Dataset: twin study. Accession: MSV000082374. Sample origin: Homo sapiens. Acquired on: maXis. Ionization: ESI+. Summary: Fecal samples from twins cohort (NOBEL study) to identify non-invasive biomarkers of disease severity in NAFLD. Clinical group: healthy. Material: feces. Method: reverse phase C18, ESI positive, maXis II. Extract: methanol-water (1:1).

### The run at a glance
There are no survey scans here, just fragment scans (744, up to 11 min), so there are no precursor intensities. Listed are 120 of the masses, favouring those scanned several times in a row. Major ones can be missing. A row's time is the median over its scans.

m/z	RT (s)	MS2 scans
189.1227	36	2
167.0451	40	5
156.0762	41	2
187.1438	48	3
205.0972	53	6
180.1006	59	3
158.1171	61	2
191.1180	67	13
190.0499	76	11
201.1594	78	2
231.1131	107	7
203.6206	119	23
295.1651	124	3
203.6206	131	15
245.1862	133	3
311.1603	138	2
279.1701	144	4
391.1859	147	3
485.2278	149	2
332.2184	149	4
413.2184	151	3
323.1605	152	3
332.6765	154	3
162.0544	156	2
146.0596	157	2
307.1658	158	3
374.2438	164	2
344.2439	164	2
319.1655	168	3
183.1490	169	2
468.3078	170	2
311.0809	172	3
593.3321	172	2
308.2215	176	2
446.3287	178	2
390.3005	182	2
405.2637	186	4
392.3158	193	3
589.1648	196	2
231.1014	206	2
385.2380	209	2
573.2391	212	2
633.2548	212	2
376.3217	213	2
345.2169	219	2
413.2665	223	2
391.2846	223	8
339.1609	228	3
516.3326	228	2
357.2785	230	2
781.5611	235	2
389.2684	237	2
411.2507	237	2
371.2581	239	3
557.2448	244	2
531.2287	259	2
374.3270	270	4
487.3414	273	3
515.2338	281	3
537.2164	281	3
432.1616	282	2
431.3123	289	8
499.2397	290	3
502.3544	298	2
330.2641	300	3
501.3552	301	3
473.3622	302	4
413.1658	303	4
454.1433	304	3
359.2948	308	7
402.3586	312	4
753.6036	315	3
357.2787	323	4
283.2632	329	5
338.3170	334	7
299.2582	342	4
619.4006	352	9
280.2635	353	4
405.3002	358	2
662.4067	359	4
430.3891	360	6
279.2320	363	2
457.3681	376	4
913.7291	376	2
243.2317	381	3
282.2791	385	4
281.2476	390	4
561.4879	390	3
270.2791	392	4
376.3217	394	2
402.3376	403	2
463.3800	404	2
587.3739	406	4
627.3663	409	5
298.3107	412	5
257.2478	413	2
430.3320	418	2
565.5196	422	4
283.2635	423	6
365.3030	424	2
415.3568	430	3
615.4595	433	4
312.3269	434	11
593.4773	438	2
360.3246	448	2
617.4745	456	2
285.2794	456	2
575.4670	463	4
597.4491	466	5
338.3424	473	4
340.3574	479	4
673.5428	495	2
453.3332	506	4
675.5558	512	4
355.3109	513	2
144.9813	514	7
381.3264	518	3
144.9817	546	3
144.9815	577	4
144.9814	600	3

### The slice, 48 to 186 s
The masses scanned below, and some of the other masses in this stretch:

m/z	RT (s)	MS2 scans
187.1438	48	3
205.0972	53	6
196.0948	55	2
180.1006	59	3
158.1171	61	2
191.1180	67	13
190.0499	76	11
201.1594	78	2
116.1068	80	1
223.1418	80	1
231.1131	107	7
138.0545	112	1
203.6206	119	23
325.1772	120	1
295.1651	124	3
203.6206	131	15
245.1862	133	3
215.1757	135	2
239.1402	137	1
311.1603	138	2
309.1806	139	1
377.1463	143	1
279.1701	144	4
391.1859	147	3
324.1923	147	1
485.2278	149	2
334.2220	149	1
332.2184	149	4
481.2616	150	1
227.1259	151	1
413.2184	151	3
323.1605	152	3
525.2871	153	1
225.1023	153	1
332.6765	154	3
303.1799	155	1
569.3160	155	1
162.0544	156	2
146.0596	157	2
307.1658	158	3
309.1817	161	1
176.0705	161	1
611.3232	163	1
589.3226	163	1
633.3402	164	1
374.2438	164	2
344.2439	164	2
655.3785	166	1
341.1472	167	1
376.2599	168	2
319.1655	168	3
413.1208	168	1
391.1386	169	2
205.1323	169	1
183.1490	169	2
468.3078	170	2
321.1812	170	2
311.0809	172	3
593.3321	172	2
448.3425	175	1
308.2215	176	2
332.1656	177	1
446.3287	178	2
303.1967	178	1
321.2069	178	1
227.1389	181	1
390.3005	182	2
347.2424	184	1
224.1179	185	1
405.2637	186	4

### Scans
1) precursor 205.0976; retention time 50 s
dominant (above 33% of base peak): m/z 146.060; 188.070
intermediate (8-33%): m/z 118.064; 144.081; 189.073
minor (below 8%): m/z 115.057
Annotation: [M+H]+, C11H12N2O2, c1(CC(N)C(=O)O)c[nH]c2ccccc12, Tryptophan [level 2] The spectrum does not separate it from O=C(O)CNCc1c[nH]c2ccccc12.
Peak assignments:
  118.064: C8H8N+ loss of C3H5NO2
  144.081: C10H10N+ loss of CH3NO2
  146.060: C9H8NO+ loss of C2H5NO
  188.070: C11H10NO2+ loss of NH3

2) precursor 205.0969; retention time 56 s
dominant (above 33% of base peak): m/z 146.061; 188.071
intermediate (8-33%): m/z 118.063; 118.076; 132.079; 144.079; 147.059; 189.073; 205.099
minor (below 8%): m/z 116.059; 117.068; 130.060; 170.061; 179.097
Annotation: [M+H]+, C11H12N2O2, NC(Cc1c[nH]c2ccccc12)C(=O)O, Tryptophan [level 2] The isomer O=C(O)CNCc1c[nH]c2ccccc12 fits about as well.
Peak assignments:
  188.071: C11H10NO2+ loss of NH3
  205.099: precursor

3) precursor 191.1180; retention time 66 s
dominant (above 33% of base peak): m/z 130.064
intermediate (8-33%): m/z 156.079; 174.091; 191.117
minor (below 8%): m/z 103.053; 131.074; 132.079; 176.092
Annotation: Tentatively Tryptophanol, NC(CO)Cc1c[nH]c2ccccc12 (C11H14N2O, [M+H]+). Confidence 0.70.
Peak assignments:
  103.053: C8H7+ loss of C3H8N2O
  130.064: C9H8N+ loss of C2H7NO
  174.091: C11H12NO+ loss of NH3
  191.117: precursor
Structure candidates for C11H14N2O [M+H]+, most likely first:
  Tryptophanol, NC(CO)Cc1c[nH]c2ccccc12 (0.70)
  none of these (0.30)

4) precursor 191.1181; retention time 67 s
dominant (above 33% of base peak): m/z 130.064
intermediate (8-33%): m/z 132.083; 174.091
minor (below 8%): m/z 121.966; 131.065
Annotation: Likely Tryptophanol, NC(CO)Cc1c[nH]c2ccccc12 (C11H14N2O, [M+H]+). Confidence 0.71. Likely class: Indoles and derivatives.
Peak assignments:
  130.064: C9H8N+ indolylmethyl (quinolinium)
  174.091: C11H12NO+ loss of NH3
Structure candidates for C11H14N2O [M+H]+, most likely first:
  Tryptophanol, NC(CO)Cc1c[nH]c2ccccc12 (0.71)
  none of these (0.29)

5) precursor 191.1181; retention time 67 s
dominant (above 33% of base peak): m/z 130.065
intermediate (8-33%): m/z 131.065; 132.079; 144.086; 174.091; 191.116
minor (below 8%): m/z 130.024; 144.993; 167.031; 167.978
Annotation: Ion C11H15N2O+, likely [M+H]+ of C11H14N2O; structure open. This scan alone may not settle the call. Confidence 0.80.
Peak assignments:
  130.065: C9H8N+ loss of C2H7NO
  174.091: C11H12NO+ loss of NH3
  191.116: precursor
Structure candidates for C11H14N2O [M+H]+, most likely first:
  Tryptophanol, NC(CO)Cc1c[nH]c2ccccc12 (0.05)
  OCC1NC2CNc3ccccc3C12 (in silico) (0.04)
  2-Methyl-5-hydroxytryptamine, Cc1[nH]c2ccc(O)cc2c1CCN (0.04)
  none of these (0.87)

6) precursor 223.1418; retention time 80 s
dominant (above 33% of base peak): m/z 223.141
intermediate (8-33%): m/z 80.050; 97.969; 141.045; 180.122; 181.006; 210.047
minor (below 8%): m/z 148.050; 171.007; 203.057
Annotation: Ion formula probably C10H20N2NaO2+. Another ion of the same compound would help confirm this.

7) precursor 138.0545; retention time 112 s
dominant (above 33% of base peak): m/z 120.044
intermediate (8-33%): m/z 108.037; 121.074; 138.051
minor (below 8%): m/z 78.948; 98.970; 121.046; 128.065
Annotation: Composition C7H8NO2+; not identified further. Confidence 1.00.
Peak assignments:
  120.044: C7H6NO+ loss of H2O

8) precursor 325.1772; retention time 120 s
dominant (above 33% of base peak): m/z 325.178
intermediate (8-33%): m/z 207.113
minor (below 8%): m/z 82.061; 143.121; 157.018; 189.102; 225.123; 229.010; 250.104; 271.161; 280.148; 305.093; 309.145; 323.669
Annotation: No annotation.

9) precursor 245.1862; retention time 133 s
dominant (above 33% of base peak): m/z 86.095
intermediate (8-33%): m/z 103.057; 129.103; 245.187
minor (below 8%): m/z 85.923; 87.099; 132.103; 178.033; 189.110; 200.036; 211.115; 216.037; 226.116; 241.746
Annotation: Ion C12H25N2O3+, likely [M+H]+ of C12H24N2O3; structure open. Confidence 0.90. Likely class: Carboxylic acids and derivatives.
Peak assignments:
  86.095: C5H12N+
  245.187: precursor
Structure candidates for C12H24N2O3 [M+H]+, most likely first:
  Leucylleucine, CC(C)CC(N)C(=O)NC(CC(C)C)C(=O)O (0.11)
  H-Leu-Ile-OH, CCC(C)C(NC(=O)C(N)CC(C)C)C(=O)O (0.07)
  none of these (0.82)

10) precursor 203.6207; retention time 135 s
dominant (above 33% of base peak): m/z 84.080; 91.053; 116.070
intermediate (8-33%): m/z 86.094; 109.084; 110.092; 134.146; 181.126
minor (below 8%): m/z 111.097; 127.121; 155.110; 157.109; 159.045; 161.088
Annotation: No confident match or formula.

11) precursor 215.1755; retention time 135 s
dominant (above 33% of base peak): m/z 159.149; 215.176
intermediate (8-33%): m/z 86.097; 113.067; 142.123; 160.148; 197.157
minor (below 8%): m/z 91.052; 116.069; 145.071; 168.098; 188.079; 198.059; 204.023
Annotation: Ion C11H23N2O2+, likely [M+H]+ of C11H22N2O2; structure open.

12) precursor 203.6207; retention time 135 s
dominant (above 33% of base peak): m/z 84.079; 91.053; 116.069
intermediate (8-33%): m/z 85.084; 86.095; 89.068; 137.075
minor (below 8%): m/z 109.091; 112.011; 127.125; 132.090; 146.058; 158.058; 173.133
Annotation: No confident match or formula.

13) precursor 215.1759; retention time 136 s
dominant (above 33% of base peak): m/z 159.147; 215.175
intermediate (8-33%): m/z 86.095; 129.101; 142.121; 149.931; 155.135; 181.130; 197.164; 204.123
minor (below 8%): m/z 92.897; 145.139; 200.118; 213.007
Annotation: Ion C11H23N2O2+, likely [M+H]+ of C11H22N2O2; structure open.

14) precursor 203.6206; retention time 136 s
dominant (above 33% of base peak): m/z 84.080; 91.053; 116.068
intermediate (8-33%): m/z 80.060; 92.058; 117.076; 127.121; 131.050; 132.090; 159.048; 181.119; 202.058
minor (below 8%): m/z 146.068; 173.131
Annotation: No annotation.

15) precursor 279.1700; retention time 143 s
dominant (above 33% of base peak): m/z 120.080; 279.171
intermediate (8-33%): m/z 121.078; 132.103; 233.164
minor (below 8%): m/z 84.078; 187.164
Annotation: Precursor loses CH2O2 to 233.164. Ranked ion formulas (unconfirmed): C15H23N2O3+, score 0.67. Top candidate: [M+H]+ of C15H22N2O3. If C15H23N2O3+: peaks explained: 233.164 C14H21N2O+, 120.080 C8H10N+. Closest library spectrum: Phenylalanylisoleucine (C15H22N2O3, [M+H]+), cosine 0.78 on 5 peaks; too weak to name it.

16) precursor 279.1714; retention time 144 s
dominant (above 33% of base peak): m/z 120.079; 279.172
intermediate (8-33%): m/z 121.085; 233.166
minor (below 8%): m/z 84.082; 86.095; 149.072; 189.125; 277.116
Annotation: Precursor loses CH2O2 to 233.166. Small ions: 86.095 C5H12N+.

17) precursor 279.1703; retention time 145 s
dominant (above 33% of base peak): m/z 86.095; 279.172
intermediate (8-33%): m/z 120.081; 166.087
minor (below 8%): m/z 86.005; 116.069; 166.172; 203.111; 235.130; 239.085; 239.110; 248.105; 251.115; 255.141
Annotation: Tentatively H-Ile-Phe, CCC(C)C(N)C(=O)NC(Cc1ccccc1)C(=O)O or a related isomer (C15H22N2O3, [M+H]+). Confidence 0.69. Likely class: Carboxylic acids and derivatives.
Peak assignments:
  86.095: C5H12N+
  120.081: C8H10N+
  279.172: precursor
Structure candidates for C15H22N2O3 [M+H]+, most likely first:
  H-Ile-Phe, CCC(C)C(N)C(=O)NC(Cc1ccccc1)C(=O)O (0.33)
  H-Leu-Phe-OH, CC(C)CC(N)C(=O)NC(Cc1ccccc1)C(=O)O (0.22)
  none of these (0.45)

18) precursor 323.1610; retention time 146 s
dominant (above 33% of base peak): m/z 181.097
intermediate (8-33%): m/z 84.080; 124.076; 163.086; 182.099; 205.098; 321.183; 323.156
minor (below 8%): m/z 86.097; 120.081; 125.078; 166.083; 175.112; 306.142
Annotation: Ion C16H23N2O5+, likely [M+H]+ of C16H22N2O5; structure open. This scan alone may not settle the call. Confidence 0.71.
Peak assignments:
  84.080: C5H10N+
  86.097: C5H12N+
  120.081: C8H10N+
  124.076: C7H10NO+
  163.086: C9H11N2O+
  175.112: C12H15O+
  181.097: C9H13N2O2+
  323.156: precursor

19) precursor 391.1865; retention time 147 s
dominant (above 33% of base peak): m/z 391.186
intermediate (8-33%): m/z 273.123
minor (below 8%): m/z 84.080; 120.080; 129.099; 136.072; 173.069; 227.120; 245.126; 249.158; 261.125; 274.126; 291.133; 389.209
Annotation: Small ions: 120.080 C8H10N+, 84.080 C5H10N+.

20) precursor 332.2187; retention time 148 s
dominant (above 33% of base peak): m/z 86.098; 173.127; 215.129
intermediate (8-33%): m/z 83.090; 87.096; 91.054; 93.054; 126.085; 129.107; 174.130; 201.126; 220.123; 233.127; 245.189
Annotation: Ion formula probably C15H30N3O5+. This scan alone may not settle the call.

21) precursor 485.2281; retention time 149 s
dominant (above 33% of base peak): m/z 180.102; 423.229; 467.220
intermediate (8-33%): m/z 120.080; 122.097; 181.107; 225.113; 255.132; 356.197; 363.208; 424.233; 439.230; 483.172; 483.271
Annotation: Small ions: 120.080 C8H10N+.

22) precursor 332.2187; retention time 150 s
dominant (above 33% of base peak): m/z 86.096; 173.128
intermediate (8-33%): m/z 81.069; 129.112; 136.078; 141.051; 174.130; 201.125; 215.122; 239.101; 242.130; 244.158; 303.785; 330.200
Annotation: Ion formula probably C15H30N3O5+. This scan alone may not settle the call.

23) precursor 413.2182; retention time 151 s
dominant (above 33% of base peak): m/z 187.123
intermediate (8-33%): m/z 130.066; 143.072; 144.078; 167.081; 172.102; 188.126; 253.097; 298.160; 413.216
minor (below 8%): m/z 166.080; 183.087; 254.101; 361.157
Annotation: Ion C22H29N4O4+, likely [M+H]+ of C22H28N4O4; structure open. Confidence 0.80.
Peak assignments:
  167.081: C8H11N2O2+
  183.087: C7H11N4O2+
  187.123: C12H15N2+
  253.097: C15H13N2O2+
  413.216: precursor

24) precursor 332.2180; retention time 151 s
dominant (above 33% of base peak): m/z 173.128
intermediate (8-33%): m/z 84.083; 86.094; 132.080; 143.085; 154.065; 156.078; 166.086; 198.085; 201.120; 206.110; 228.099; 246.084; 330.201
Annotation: Ion formula probably C15H30N3O5+. Confidence 0.55.
Peak assignments:
  132.080: C9H10N+
  143.085: C11H11+
  154.065: C11H8N+
  166.086: C9H12NO2+
  173.128: C8H17N2O2+
  228.099: C11H16O5+•
Structure candidates for C15H29N3O5 [M+H]+, most likely first:
  Ser-Leu-Leu, CC(C)CC(NC(=O)C(CC(C)C)NC(=O)C(N)CO)C(=O)O (0.22)
  Ser-Ile-Ile, CCC(C)C(NC(=O)C(NC(=O)C(N)CO)C(C)CC)C(=O)O (0.09)
  Thr-Val-Leu, CC(C)CC(NC(=O)C(NC(=O)C(N)C(C)O)C(C)C)C(=O)O (0.08)
  Ser-Ile-Leu, CCC(C)C(NC(=O)C(N)CO)C(=O)NC(CC(C)C)C(=O)O (0.05)
  Ser-Leu-Ile, CCC(C)C(NC(=O)C(CC(C)C)NC(=O)C(N)CO)C(=O)O (0.03)
  none of these (0.53)

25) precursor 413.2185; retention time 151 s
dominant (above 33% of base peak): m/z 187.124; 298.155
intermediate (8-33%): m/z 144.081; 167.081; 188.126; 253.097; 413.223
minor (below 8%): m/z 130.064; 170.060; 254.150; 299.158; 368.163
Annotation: Ion formula probably C22H29N4O4+.

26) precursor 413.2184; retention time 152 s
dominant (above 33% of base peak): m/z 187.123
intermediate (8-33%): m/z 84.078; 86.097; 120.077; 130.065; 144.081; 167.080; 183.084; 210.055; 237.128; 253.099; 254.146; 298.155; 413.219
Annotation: Ion formula probably C22H29N4O4+. Confidence 0.53.
Peak assignments:
  86.097: C5H12N+
  130.065: C9H8N+
  144.081: C10H10N+
  167.080: C8H11N2O2+
  187.123: C12H15N2+
  210.055: C13H8NO2+
  237.128: C17H17O+
  253.099: C20H13+
  298.155: C17H20N3O2+
  413.219: precursor

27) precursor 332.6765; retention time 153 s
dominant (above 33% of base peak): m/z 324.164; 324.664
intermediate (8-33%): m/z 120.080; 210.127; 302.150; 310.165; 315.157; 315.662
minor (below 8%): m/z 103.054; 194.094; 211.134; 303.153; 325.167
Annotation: Small ions: 120.080 C8H10N+, 103.054 C8H7+.

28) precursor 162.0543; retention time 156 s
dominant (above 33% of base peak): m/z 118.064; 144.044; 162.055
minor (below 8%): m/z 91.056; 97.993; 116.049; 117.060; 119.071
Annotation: Level 2: Indole-3-carboxylic acid | C9H7NO2 | [M+H]+ | O=C(O)c1c[nH]c2ccccc12. Compound class: Organoheterocyclic compounds > Indoles and derivatives.
Peak assignments:
  116.049: C8H6N+ loss of CH2O2
  118.064: C8H8N+ loss of CO2
  144.044: C9H6NO+ loss of H2O
  162.055: precursor

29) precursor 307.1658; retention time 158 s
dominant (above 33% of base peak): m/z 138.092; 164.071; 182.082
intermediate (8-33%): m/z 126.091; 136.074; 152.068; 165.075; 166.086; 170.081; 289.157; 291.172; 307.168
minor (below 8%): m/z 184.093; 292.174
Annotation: Composition C16H23N2O4+; not identified further. Confidence 0.99.
Peak assignments:
  126.091: C7H12NO+
  136.074: C8H10NO+
  138.092: C8H12NO+
  164.071: C9H10NO2+
  166.086: C9H12NO2+
  170.081: C8H12NO3+
  307.168: precursor

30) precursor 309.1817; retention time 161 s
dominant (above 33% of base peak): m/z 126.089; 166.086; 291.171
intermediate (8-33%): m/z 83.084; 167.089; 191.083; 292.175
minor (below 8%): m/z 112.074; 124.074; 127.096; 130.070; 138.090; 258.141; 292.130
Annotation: Ion C16H25N2O4+, likely [M+H]+ of C16H24N2O4; structure open. This scan alone may not settle the call. Confidence 0.70.
Peak assignments:
  138.090: C8H12NO+
  166.086: C9H12NO2+
  291.171: C16H23N2O3+ loss of H2O
Structure candidates for C16H24N2O4 [M+H]+, most likely first:
  C=CCC(CC=C)(C(=O)O)C(=O)NC(=O)NC1CCCCC1 (0.12)
  none of these (0.88)

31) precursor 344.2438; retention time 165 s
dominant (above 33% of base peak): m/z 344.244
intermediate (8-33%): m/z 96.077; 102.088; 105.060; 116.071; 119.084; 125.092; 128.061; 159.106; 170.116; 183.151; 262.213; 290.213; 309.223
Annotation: Ion formula probably C18H34NO5+. This scan alone may not settle the call.

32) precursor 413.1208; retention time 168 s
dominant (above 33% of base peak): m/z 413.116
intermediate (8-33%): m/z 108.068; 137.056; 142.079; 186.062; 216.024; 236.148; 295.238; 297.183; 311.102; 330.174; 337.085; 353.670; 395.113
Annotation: Composition C20H22NaO8+; not identified further. Another ion of the same compound would help confirm this. Some main peaks are unassigned, so the spectrum may be mixed.

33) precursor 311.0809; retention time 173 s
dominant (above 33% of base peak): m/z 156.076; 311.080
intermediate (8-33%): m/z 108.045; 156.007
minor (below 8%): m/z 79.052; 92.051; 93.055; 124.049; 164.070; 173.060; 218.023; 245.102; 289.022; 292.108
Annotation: Level 3: C12H14N4O4S | [M+H]+ | Sulfadimethoxine or isomer | COc1cc(NS(=O)(=O)c2ccc(N)cc2)nc(OC)n1. Class: Benzenoids > Benzene and substituted derivatives.
Peak assignments:
  108.045: C6H6NO+
  156.076: C6H10N3O2+
  218.023: C6H8N3O4S+ loss of C6H7N
  245.102: C12H13N4O2+ loss of H2O2S
  311.080: precursor

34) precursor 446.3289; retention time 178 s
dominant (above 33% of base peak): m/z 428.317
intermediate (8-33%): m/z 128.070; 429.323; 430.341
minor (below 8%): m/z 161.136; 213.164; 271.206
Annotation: Composition C27H44NO4+; not identified further. Confidence 1.00. Likely class: Steroids and steroid derivatives.
Peak assignments:
  128.070: C6H10NO2+
  213.164: C16H21+
  271.206: C19H27O+
  428.317: C27H42NO3+ loss of H2O

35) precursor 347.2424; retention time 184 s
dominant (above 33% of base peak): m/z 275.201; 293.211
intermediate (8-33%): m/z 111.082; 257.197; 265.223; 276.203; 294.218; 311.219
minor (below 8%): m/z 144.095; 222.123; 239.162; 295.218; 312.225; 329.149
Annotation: Ion C18H35O6+, likely [M+H]+ of C18H34O6; structure open. Confidence 0.90.
Peak assignments:
  275.201: C18H27O2+
  293.211: C18H29O3+ loss of 3 H2O
  294.218: C18H30O3+•
  311.219: C18H31O4+ loss of 2 H2O
Structure candidates for C18H34O6 [M+H]+, most likely first:
  Phloionic acid, O=C(O)CCCCCCCC(O)C(O)CCCCCCCC(=O)O (0.43)
  none of these (0.57)

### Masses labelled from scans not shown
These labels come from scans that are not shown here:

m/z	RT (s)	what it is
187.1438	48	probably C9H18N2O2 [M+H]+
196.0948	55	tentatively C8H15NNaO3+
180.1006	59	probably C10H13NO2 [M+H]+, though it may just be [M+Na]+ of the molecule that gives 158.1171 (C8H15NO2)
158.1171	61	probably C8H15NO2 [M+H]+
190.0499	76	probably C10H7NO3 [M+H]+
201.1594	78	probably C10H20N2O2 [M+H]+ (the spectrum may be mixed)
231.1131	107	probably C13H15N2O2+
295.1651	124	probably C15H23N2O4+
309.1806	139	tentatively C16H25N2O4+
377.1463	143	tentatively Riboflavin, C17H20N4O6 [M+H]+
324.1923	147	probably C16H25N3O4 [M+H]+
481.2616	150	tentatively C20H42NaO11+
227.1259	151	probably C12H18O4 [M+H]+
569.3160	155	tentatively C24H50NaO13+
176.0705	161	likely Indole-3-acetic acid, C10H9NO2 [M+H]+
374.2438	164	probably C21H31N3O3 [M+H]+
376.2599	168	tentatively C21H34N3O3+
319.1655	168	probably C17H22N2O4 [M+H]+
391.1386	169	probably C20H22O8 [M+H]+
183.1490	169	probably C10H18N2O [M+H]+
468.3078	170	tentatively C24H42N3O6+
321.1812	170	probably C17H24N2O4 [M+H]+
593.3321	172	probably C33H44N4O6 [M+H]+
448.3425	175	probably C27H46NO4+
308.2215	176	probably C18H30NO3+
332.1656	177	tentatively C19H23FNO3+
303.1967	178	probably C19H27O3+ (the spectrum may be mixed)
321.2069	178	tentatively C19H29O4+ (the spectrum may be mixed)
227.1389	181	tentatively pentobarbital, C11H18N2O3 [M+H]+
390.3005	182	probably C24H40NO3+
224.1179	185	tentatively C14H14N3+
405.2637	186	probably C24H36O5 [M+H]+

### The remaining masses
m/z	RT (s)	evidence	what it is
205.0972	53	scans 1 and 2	putatively Tryptophan or an isomer, C11H12N2O2 [M+H]+
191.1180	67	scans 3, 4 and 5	likely Tryptophanol, C11H14N2O [M+H]+
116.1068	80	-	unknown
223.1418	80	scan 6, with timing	probably [M+Na]+ of the molecule that gives 201.1594 (C10H20N2O2)
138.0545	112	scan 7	C7H8NO2+
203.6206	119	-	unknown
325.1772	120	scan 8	unknown
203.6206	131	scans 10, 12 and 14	unknown
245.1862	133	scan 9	probably C12H24N2O3 [M+H]+
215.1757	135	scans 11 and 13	probably C11H22N2O2 [M+H]+
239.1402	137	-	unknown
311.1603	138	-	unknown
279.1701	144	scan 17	tentatively H-Ile-Phe or an isomer, C15H22N2O3 [M+H]+
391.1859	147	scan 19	unknown
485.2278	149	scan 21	unknown
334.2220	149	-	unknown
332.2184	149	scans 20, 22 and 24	tentatively C15H30N3O5+
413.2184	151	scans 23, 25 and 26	probably C22H28N4O4 [M+H]+
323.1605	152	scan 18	probably C16H22N2O5 [M+H]+
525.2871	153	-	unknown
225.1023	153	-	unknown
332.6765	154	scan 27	unknown
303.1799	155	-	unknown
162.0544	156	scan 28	putatively Indole-3-carboxylic acid, C9H7NO2 [M+H]+
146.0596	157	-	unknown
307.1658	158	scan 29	C16H23N2O4+
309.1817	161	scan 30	probably C16H24N2O4 [M+H]+
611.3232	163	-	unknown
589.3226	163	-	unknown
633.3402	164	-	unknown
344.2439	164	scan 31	tentatively C18H34NO5+
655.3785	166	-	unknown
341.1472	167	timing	probably [M+Na]+ of the molecule that gives 319.1655 (C17H22N2O4)
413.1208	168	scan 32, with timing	probably [M+Na]+ of the molecule that gives 391.1386 (C20H22O8)
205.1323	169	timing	probably [M+Na]+ of the molecule that gives 183.1490 (C10H18N2O)
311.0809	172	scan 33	tentatively Sulfadimethoxine or an isomer, C12H14N4O4S [M+H]+, often an added standard
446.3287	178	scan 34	C27H44NO4+
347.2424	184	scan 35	probably C18H34O6 [M+H]+

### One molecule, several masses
- At 78 s, 2 masses probably come from one molecule, C10H20N2O2: 201.1594 [M+H]+ and 223.1418 [M+Na]+.
- At 168 s, 2 masses probably come from one molecule, C17H22N2O4: 319.1655 [M+H]+ and 341.1472 [M+Na]+.
- At 169 s, 2 masses probably come from one molecule, C20H22O8: 391.1386 [M+H]+ and 413.1208 [M+Na]+.
- At 169 s, 2 masses probably come from one molecule, C10H18N2O: 183.1490 [M+H]+ and 205.1323 [M+Na]+.